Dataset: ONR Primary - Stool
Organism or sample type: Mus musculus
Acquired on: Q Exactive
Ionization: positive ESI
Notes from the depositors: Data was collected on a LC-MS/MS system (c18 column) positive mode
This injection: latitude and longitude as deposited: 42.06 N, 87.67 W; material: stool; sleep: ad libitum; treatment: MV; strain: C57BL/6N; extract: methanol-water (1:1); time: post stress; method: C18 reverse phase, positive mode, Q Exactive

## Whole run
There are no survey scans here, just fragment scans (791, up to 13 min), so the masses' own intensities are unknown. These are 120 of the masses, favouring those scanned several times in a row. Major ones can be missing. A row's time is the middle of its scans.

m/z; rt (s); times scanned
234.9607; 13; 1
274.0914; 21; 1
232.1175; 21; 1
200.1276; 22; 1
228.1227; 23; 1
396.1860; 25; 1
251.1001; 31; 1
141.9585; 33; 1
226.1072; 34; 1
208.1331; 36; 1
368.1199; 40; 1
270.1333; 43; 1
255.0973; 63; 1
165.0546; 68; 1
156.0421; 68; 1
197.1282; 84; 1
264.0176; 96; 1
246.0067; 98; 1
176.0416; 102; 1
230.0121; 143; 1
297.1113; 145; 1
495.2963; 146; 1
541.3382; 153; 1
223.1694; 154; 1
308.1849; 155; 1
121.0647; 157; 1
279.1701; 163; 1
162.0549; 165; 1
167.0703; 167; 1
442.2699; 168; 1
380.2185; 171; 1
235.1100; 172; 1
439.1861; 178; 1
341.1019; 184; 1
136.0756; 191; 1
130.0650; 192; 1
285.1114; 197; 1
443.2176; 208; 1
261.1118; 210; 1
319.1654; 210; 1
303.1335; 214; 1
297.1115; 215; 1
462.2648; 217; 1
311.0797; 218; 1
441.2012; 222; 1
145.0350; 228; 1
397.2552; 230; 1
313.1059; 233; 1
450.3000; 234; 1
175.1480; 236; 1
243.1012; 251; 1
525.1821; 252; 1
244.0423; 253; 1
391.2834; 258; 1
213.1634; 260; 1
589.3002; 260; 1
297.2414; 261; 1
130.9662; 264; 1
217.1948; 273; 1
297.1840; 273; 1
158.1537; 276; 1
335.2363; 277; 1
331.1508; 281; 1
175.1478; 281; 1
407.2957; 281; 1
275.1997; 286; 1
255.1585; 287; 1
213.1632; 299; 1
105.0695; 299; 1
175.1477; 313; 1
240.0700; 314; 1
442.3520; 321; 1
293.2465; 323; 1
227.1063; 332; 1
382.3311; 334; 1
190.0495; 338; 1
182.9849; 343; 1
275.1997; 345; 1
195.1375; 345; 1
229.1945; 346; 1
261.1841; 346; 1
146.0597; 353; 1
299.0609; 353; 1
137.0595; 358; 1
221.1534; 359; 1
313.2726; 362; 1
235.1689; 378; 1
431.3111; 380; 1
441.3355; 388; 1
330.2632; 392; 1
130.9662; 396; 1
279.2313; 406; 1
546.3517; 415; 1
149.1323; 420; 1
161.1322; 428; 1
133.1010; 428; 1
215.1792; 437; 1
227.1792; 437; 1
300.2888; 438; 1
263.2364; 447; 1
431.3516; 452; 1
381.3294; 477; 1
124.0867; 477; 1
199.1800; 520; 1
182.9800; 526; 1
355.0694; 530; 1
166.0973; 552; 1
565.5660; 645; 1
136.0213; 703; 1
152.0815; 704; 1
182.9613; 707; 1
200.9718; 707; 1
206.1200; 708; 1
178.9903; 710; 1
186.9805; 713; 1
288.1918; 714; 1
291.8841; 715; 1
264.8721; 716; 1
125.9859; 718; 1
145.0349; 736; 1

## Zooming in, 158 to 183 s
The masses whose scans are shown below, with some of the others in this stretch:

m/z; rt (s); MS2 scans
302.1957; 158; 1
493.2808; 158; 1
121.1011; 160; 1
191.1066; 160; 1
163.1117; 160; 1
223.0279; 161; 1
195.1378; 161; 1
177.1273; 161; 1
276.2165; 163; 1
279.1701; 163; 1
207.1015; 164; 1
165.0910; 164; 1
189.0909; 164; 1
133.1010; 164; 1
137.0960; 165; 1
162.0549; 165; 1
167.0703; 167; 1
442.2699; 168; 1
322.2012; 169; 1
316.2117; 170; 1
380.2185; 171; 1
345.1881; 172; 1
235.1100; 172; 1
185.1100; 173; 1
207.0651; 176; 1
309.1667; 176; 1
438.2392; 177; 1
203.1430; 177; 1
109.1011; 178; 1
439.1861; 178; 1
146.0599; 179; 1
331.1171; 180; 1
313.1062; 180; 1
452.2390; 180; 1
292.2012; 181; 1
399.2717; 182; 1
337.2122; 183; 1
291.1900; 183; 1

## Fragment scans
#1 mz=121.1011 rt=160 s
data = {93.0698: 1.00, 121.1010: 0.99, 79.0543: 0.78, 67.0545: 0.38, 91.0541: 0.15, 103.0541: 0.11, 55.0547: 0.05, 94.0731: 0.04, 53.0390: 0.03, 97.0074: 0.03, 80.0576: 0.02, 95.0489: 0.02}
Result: Ion formula C9H13+; adduct and structure open. Confidence 1.00.
Fragment ions: 55.0547: C4H7+ loss of C5H6; 67.0545: C5H7+ loss of C4H6; 79.0543: C6H7+ loss of C3H6; 91.0541: C7H7+ loss of C2H6; 93.0698: C7H9+ loss of C2H4; 121.1010: C9H13+ (precursor)

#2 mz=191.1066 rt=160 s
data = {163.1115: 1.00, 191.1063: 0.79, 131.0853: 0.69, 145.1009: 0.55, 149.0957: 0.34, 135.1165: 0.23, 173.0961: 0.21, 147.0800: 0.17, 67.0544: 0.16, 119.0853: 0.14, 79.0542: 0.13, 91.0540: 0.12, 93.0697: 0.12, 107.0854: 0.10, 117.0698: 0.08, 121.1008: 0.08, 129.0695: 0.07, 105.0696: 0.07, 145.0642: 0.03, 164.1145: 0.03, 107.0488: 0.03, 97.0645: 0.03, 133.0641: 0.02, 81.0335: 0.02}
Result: Ion formula C12H15O2+; adduct and structure open. Confidence 1.00.
Fragment ions: 67.0544: C5H7+; 79.0542: C6H7+; 91.0540: C7H7+; 93.0697: C7H9+ loss of C5H6O2; 105.0696: C8H9+ loss of C4H6O2; 107.0854: C8H11+ loss of C4H4O2; 117.0698: C9H9+ loss of C3H6O2; 119.0853: C9H11+ loss of C3H4O2; 121.1008: C9H13+ loss of C3H2O2; 129.0695: C10H9+ loss of C2H6O2; 131.0853: C10H11+ loss of C2H4O2; 135.1165: C10H15+ loss of C2O2; 145.1009: C11H13+ loss of CH2O2; 147.0800: C10H11O+ loss of C2H4O; 149.0957: C10H13O+ loss of C2H2O; 163.1115: C11H15O+ loss of CO; 173.0961: C12H13O+ loss of H2O; 191.1063: C12H15O2+ (precursor)

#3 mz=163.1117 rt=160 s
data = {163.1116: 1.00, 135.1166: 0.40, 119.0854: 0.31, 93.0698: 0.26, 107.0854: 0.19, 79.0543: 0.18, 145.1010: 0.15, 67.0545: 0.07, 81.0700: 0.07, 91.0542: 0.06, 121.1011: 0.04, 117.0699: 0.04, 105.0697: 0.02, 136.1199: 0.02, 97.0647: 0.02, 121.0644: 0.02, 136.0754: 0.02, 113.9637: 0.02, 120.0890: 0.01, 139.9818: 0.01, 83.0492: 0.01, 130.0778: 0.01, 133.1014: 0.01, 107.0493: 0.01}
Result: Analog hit: 3-(2-methylpropyl)-3a,4,5,6-tetrahydro-2-benzofuran-1(3h)-one | CC(C)CC1OC(=O)C2=CCCCC21 | [M+H-H2O]+ | delta -14.0157 | -CH2. That gives C11H15O+. The link is tentative.
Fragment ions: 67.0545: C5H7+ loss of C6H8O; 79.0543: C6H7+ loss of C5H8O; 81.0700: C6H9+ loss of C5H6O; 83.0492: C5H7O+ loss of C6H8; 91.0542: C7H7+ loss of C4H8O; 93.0698: C7H9+ loss of C4H6O; 97.0647: C6H9O+ loss of C5H6; 105.0697: C8H9+ loss of C3H6O; 107.0493: C7H7O+ loss of C4H8; 107.0854: C8H11+ loss of C3H4O; 117.0699: C9H9+ loss of C2H6O; 119.0854: C9H11+ loss of C2H4O; 121.0644: C8H9O+ loss of C3H6; 121.1011: C9H13+ loss of C2H2O; 133.1014: C10H13+ loss of CH2O; 135.1166: C10H15+ loss of CO; 145.1010: C11H13+ loss of H2O; 163.1116: C11H15O+ (precursor)

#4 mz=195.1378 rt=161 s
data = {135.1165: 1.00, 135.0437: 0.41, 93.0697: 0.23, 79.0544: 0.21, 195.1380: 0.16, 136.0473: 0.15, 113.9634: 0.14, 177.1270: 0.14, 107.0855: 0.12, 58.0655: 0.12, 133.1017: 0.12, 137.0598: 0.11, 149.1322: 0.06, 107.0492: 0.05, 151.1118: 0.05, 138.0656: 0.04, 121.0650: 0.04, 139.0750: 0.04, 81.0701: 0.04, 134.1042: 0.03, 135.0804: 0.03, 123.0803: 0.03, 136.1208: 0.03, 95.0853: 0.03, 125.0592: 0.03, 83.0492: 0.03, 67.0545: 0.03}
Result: Ion formula C12H19O2+; adduct and structure open. Confidence 1.00.
Fragment ions: 79.0544: C6H7+; 93.0697: C7H9+; 107.0492: C7H7O+ loss of C5H12O; 107.0855: C8H11+ loss of C4H8O2; 121.0650: C8H9O+ loss of C4H10O; 133.1017: C10H13+ loss of C2H6O2; 135.1165: C10H15+ loss of C2H4O2; 137.0598: C8H9O2+ loss of C4H10; 139.0750: C8H11O2+ loss of C4H8; 149.1322: C11H17+ loss of CH2O2; 151.1118: C10H15O+ loss of C2H4O; 177.1270: C12H17O+ loss of H2O; 195.1380: C12H19O2+ (precursor)

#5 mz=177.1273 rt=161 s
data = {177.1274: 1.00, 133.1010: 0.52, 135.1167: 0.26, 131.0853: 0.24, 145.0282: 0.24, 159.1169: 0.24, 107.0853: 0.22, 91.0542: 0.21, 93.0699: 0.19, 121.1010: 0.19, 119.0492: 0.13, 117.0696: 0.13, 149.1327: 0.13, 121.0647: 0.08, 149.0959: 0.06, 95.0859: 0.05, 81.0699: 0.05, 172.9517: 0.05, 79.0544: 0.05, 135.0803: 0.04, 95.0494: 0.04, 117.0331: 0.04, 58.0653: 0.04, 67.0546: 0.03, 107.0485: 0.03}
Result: Ion formula C12H17O+; adduct and structure open. Confidence 1.00.
Fragment ions: 67.0546: C5H7+; 79.0544: C6H7+ loss of C6H10O; 81.0699: C6H9+ loss of C6H8O; 91.0542: C7H7+ loss of C5H10O; 93.0699: C7H9+ loss of C5H8O; 95.0494: C6H7O+ loss of C6H10; 95.0859: C7H11+ loss of C5H6O; 107.0485: C7H7O+ loss of C5H10; 107.0853: C8H11+ loss of C4H6O; 117.0696: C9H9+ loss of C3H8O; 119.0492: C8H7O+ loss of C4H10; 121.0647: C8H9O+ loss of C4H8; 121.1010: C9H13+ loss of C3H4O; 131.0853: C10H11+ loss of C2H6O; 133.1010: C10H13+ loss of C2H4O; 135.0803: C9H11O+ loss of C3H6; 135.1167: C10H15+ loss of C2H2O; 149.0959: C10H13O+ loss of C2H4; 149.1327: C11H17+ loss of CO; 159.1169: C12H15+ loss of H2O; 177.1274: C12H17O+ (precursor)

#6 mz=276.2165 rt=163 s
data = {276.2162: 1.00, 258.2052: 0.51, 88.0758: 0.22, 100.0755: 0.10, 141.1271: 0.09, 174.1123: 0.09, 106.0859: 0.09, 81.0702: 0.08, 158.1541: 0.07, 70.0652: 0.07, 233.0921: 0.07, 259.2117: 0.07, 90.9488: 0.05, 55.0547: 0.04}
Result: Ion formula C14H30NO4+; adduct and structure open. Confidence 1.00.
Fragment ions: 55.0547: C4H7+; 70.0652: C4H8N+; 81.0702: C6H9+; 88.0758: C4H10NO+; 100.0755: C5H10NO+; 106.0859: C4H12NO2+; 141.1271: C9H17O+; 158.1541: C9H20NO+; 174.1123: C8H16NO3+; 258.2052: C14H28NO3+ loss of H2O; 276.2162: C14H30NO4+ (precursor)

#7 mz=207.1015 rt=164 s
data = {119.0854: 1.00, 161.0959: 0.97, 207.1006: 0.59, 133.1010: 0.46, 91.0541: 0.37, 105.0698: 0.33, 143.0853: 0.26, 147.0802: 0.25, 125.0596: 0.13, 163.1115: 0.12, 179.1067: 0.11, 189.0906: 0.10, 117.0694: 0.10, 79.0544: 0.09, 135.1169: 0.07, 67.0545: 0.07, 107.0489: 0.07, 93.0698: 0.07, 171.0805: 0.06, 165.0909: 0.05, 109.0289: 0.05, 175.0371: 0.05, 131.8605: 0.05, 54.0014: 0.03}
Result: Ion formula C12H15O3+; adduct and structure open. Confidence 1.00.
Fragment ions: 67.0545: C5H7+; 79.0544: C6H7+; 91.0541: C7H7+; 93.0698: C7H9+; 105.0698: C8H9+; 107.0489: C7H7O+; 109.0289: C6H5O2+ loss of C6H10O; 117.0694: C9H9+ loss of C3H6O3; 119.0854: C9H11+ loss of C3H4O3; 125.0596: C7H9O2+ loss of C5H6O; 133.1010: C10H13+ loss of C2H2O3; 135.1169: C10H15+ loss of C2O3; 143.0853: C11H11+ loss of CH2O2 + H2O; 147.0802: C10H11O+ loss of C2H4O2; 161.0959: C11H13O+ loss of CH2O2; 163.1115: C11H15O+ loss of CO2; 165.0909: C10H13O2+ loss of C2H2O; 171.0805: C12H11O+ loss of 2 H2O; 179.1067: C11H15O2+ loss of CO; 189.0906: C12H13O2+ loss of H2O; 207.1006: C12H15O3+ (precursor)

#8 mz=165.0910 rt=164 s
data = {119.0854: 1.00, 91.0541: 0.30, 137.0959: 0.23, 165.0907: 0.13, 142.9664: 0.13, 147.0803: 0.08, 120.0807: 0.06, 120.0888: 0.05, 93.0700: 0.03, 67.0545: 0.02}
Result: Likely formula C10H12O2 ([M+H]+, ion C10H13O2+). Confidence 0.86.
Fragment ions: 91.0541: C7H7+ loss of C3H6O2; 119.0854: C9H11+ loss of CH2O2; 137.0959: C9H13O+ loss of CO; 147.0803: C10H11O+ loss of H2O; 165.0907: C10H13O2+ (precursor)

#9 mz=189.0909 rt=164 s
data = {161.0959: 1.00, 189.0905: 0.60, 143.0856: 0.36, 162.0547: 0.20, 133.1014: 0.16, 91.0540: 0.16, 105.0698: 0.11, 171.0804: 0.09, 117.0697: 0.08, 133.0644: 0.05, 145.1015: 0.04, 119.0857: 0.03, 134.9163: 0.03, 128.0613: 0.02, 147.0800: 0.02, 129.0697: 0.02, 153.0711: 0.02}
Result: Ion formula C12H13O2+; adduct and structure open. Confidence 1.00.
Chance of each structure for C12H14O3 [M+H-H2O]+: 7-(5-oxocyclopenten-1-yl)hept-5-ynoic acid, O=C(O)CCCC#CCC1=CCCC1=O 0.07; 9-butylidene-8,10-dioxatricyclo[4.3.1.01,6]dec-4-en-7-one, CCCC=C1OC(=O)C23C=CCCC12O3 0.03; something else 0.90
Fragment ions: 91.0540: C7H7+ loss of C5H6O2; 105.0698: C8H9+ loss of C4H4O2; 117.0697: C9H9+ loss of C3H4O2; 133.0644: C9H9O+ loss of C3H4O; 133.1014: C10H13+ loss of C2O2; 143.0856: C11H11+ loss of CH2O2; 161.0959: C11H13O+ loss of CO; 171.0804: C12H11O+ loss of H2O; 189.0905: C12H13O2+ (precursor)

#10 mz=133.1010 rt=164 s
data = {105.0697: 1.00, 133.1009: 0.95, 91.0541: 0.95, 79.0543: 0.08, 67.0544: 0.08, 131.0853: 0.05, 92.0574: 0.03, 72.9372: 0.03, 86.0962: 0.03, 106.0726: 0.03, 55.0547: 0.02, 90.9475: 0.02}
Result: Ion formula C10H13+; adduct and structure open. Confidence 1.00.
Fragment ions: 67.0544: C5H7+ loss of C5H6; 79.0543: C6H7+ loss of C4H6; 91.0541: C7H7+ loss of C3H6; 105.0697: C8H9+ loss of C2H4; 133.1009: C10H13+ (precursor)

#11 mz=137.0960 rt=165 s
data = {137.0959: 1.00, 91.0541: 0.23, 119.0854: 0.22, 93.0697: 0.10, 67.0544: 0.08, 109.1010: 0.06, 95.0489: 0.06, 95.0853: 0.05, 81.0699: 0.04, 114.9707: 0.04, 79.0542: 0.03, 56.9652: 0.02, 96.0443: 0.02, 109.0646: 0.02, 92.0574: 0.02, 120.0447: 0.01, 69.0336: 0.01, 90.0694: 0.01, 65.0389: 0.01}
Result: Ion formula C9H13O+; adduct and structure open. Confidence 1.00.
Fragment ions: 67.0544: C5H7+ loss of C4H6O; 69.0336: C4H5O+ loss of C5H8; 79.0542: C6H7+ loss of C3H6O; 81.0699: C6H9+ loss of C3H4O; 91.0541: C7H7+ loss of C2H6O; 93.0697: C7H9+ loss of C2H4O; 95.0489: C6H7O+ loss of C3H6; 95.0853: C7H11+ loss of C2H2O; 109.0646: C7H9O+ loss of C2H4; 109.1010: C8H13+ loss of CO; 119.0854: C9H11+ loss of H2O; 137.0959: C9H13O+ (precursor)

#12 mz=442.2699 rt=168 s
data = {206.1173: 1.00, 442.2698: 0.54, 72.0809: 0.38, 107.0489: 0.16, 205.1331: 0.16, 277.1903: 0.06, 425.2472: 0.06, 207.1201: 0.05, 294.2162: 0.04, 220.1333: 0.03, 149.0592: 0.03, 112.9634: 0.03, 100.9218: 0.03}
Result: Likely formula C25H35N3O4 ([M+H]+, ion C25H36N3O4+). Confidence 0.96.
Chance of each structure for C25H35N3O4 [M+H]+: NCCCCN(CCCNC(=O)CCc1ccc(O)cc1)C(=O)CCc1ccc(O)cc1 (in silico) 0.17; O=C(CCc1ccc(O)cc1)NCCCCNCCCNC(=O)CCc1ccc(O)cc1 (in silico) 0.03; something else 0.80
Fragment ions: 72.0809: C4H10N+; 107.0489: C7H7O+; 205.1331: C12H17N2O+; 206.1173: C12H16NO2+; 277.1903: C16H25N2O2+; 442.2698: C25H36N3O4+ (precursor)

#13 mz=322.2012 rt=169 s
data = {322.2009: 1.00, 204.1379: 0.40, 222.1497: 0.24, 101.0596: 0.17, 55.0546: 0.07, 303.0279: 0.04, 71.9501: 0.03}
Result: Ion formula C18H28NO4+; adduct and structure open. Confidence 1.00.
Fragment ions: 55.0546: C4H7+; 101.0596: C5H9O2+; 204.1379: C13H18NO+; 322.2009: C18H28NO4+ (precursor)

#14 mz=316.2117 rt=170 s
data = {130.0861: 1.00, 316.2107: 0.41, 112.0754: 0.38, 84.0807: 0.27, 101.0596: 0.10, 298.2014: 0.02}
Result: Likely formula C16H29NO5 ([M+H]+, ion C16H30NO5+). Confidence 0.73.
Fragment ions: 84.0807: C5H10N+; 101.0596: C5H9O2+; 112.0754: C6H10NO+; 130.0861: C6H12NO2+; 316.2107: C16H30NO5+ (precursor)

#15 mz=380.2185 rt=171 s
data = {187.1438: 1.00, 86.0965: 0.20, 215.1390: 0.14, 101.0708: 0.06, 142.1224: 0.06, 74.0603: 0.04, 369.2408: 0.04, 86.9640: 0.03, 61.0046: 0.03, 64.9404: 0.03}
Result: Likely formula C19H29N3O5 ([M+H]+, ion C19H30N3O5+). Confidence 0.98.
Chance of each structure for C19H29N3O5 [M+H]+: Thr-Ile-Phe, CCC(C)C(NC(=O)C(N)C(C)O)C(=O)NC(Cc1ccccc1)C(=O)O 0.44; Thr-Leu-Phe, CC(C)CC(NC(=O)C(N)C(C)O)C(=O)NC(Cc1ccccc1)C(=O)O 0.07; something else 0.49
Fragment ions: 86.0965: C5H12N+; 101.0708: C4H9N2O+; 142.1224: C8H16NO+; 187.1438: C9H19N2O2+; 215.1390: C10H19N2O3+

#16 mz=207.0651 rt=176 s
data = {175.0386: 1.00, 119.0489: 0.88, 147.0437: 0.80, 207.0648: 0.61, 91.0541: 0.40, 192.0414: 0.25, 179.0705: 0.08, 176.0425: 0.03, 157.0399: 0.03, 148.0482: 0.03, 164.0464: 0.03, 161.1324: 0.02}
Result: [M+H-H2O]+, C11H12O5, COc1cc(C=CC(=O)O)cc(OC)c1O, Sinapic acid [level 2] Isomers are not excluded.
Fragment ions: 91.0541: C7H7+ benzyl/tropylium; 119.0489: C8H7O+ loss of C3H4O3; 147.0437: C9H7O2+ coumaroyl acylium; 175.0386: C10H7O3+ loss of CH4O; 179.0705: C10H11O3+ loss of CO; 192.0414: C10H8O4+•; 207.0648: C11H11O4+ (precursor)

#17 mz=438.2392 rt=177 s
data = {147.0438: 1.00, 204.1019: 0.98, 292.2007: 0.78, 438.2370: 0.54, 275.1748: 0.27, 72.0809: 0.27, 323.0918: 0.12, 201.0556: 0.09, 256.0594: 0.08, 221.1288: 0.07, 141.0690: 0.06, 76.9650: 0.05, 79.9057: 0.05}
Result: [M+H]+ of C25H31N3O4. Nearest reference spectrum Dicoumaroyl Spermidine, Oc1ccc(C=CC(=O)NCCCNCCCCNC(=O)C=Cc2ccc(O)cc2)cc1; the fit is partial, so an isomer is as likely.
Fragment ions: 72.0809: C4H10N+; 147.0438: C9H7O2+; 204.1019: C12H14NO2+; 221.1288: C12H17N2O2+; 275.1748: C16H23N2O2+; 292.2007: C16H26N3O2+; 438.2370: C25H32N3O4+ (precursor)

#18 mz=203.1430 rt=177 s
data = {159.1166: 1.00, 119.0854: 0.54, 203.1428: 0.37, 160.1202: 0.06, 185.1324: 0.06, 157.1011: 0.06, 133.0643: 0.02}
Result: Ion formula C14H19O+; adduct and structure open. Confidence 0.99.
Fragment ions: 119.0854: C9H11+ loss of C5H8O; 157.1011: C12H13+ loss of C2H6O; 159.1166: C12H15+ loss of C2H4O; 185.1324: C14H17+ loss of H2O; 203.1428: C14H19O+ (precursor)

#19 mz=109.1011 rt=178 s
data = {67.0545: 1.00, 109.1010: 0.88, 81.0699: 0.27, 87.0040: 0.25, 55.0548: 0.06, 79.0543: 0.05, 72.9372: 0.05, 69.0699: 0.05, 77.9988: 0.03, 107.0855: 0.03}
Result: Ion formula C8H13+; adduct and structure open. Confidence 1.00.
Fragment ions: 55.0548: C4H7+ loss of C4H6; 67.0545: C5H7+ loss of C3H6; 69.0699: C5H9+ loss of C3H4; 79.0543: C6H7+ loss of C2H6; 81.0699: C6H9+ loss of C2H4; 109.1010: C8H13+ (precursor)

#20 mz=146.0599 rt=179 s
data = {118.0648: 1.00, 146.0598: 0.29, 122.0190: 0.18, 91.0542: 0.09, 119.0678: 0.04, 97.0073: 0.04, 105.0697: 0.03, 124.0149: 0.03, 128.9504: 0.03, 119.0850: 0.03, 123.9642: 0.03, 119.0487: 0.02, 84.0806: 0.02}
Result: Ion formula C9H8NO+; adduct and structure open. Confidence 1.00.
Fragment ions: 91.0542: C7H7+ loss of C2HNO; 118.0648: C8H8N+ loss of CO; 146.0598: C9H8NO+ (precursor)

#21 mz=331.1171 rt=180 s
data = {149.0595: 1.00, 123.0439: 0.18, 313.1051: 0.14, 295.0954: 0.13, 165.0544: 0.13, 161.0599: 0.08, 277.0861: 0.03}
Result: Likely formula C18H18O6 ([M+H]+, ion C18H19O6+). Confidence 0.99. Class: Furanoid lignans.
Chance of each structure for C18H18O6 [M+H]+: 3,4-bis[(3,4-dihydroxyphenyl)methyl]oxolan-2-one, O=C1OCC(Cc2ccc(O)c(O)c2)C1Cc1ccc(O)c(O)c1 0.13; O=C1OCC(Cc2cc(O)cc(O)c2)C1Cc1cc(O)cc(O)c1 (in silico) 0.06; something else 0.81
Fragment ions: 123.0439: C7H7O2+; 149.0595: C9H9O2+; 161.0599: C10H9O2+; 165.0544: C9H9O3+; 295.0954: C18H15O4+ loss of 2 H2O

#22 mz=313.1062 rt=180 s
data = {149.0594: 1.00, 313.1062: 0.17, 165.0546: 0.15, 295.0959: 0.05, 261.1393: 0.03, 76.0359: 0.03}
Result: Elutes with scan 21, and together they fit one molecule, C18H18O6, as [M+H]+ there and [M+H-H2O]+ here. That would make the ion C18H17O5+.
Fragment ions: 149.0594: C9H9O2+; 165.0546: C9H9O3+; 295.0959: C18H15O4+ loss of H2O; 313.1062: C18H17O5+ (precursor)

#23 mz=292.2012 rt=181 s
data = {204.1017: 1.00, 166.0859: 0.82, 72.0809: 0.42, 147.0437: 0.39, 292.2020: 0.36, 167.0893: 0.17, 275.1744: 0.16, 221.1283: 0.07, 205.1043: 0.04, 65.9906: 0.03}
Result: Ion formula C16H26N3O2+; adduct and structure open. Confidence 0.99.
Fragment ions: 72.0809: C4H10N+; 147.0437: C9H7O2+; 166.0859: C9H12NO2+; 204.1017: C12H14NO2+ loss of C4H12N2; 221.1283: C12H17N2O2+ loss of C4H9N; 275.1744: C16H23N2O2+ loss of NH3; 292.2020: C16H26N3O2+ (precursor)

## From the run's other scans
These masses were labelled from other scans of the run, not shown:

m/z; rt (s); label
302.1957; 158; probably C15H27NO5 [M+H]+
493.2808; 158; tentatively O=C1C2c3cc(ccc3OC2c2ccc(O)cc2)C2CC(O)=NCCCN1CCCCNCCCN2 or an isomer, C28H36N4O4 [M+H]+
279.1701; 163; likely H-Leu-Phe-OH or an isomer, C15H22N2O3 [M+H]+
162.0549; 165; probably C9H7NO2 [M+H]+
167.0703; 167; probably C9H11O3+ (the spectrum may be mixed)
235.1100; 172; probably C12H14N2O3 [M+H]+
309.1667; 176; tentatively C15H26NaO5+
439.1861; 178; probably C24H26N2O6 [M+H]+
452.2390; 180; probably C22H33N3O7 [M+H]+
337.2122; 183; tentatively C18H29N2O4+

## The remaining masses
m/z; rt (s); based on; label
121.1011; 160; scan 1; C9H13+
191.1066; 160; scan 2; C12H15O2+
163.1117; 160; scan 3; C11H15O+
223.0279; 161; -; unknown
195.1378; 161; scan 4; C12H19O2+
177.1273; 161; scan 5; C12H17O+
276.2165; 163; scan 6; C14H30NO4+
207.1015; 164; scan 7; C12H15O3+
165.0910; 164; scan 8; probably C10H12O2 [M+H]+
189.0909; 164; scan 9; C12H13O2+
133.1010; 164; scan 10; C10H13+
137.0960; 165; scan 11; C9H13O+
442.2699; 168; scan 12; probably C25H35N3O4 [M+H]+
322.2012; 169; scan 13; C18H28NO4+
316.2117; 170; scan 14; probably C16H29NO5 [M+H]+
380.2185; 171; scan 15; probably C19H29N3O5 [M+H]+
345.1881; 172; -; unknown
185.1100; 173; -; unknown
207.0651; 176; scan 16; putatively Sinapic acid, C11H12O5 [M+H-H2O]+
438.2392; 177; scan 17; tentatively Dicoumaroyl Spermidine or an isomer, C25H31N3O4 [M+H]+
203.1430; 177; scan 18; C14H19O+
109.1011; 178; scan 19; C8H13+
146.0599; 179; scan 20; C9H8NO+
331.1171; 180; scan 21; probably C18H18O6 [M+H]+
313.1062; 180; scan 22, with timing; probably [M+H-H2O]+ of the molecule that gives 331.1171 (C18H18O6)
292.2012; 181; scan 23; C16H26N3O2+
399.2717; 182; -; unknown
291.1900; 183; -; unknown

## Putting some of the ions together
- At 180 s, 2 masses probably come from one molecule, C18H18O6: 331.1171 [M+H]+ and 313.1062 [M+H-H2O]+.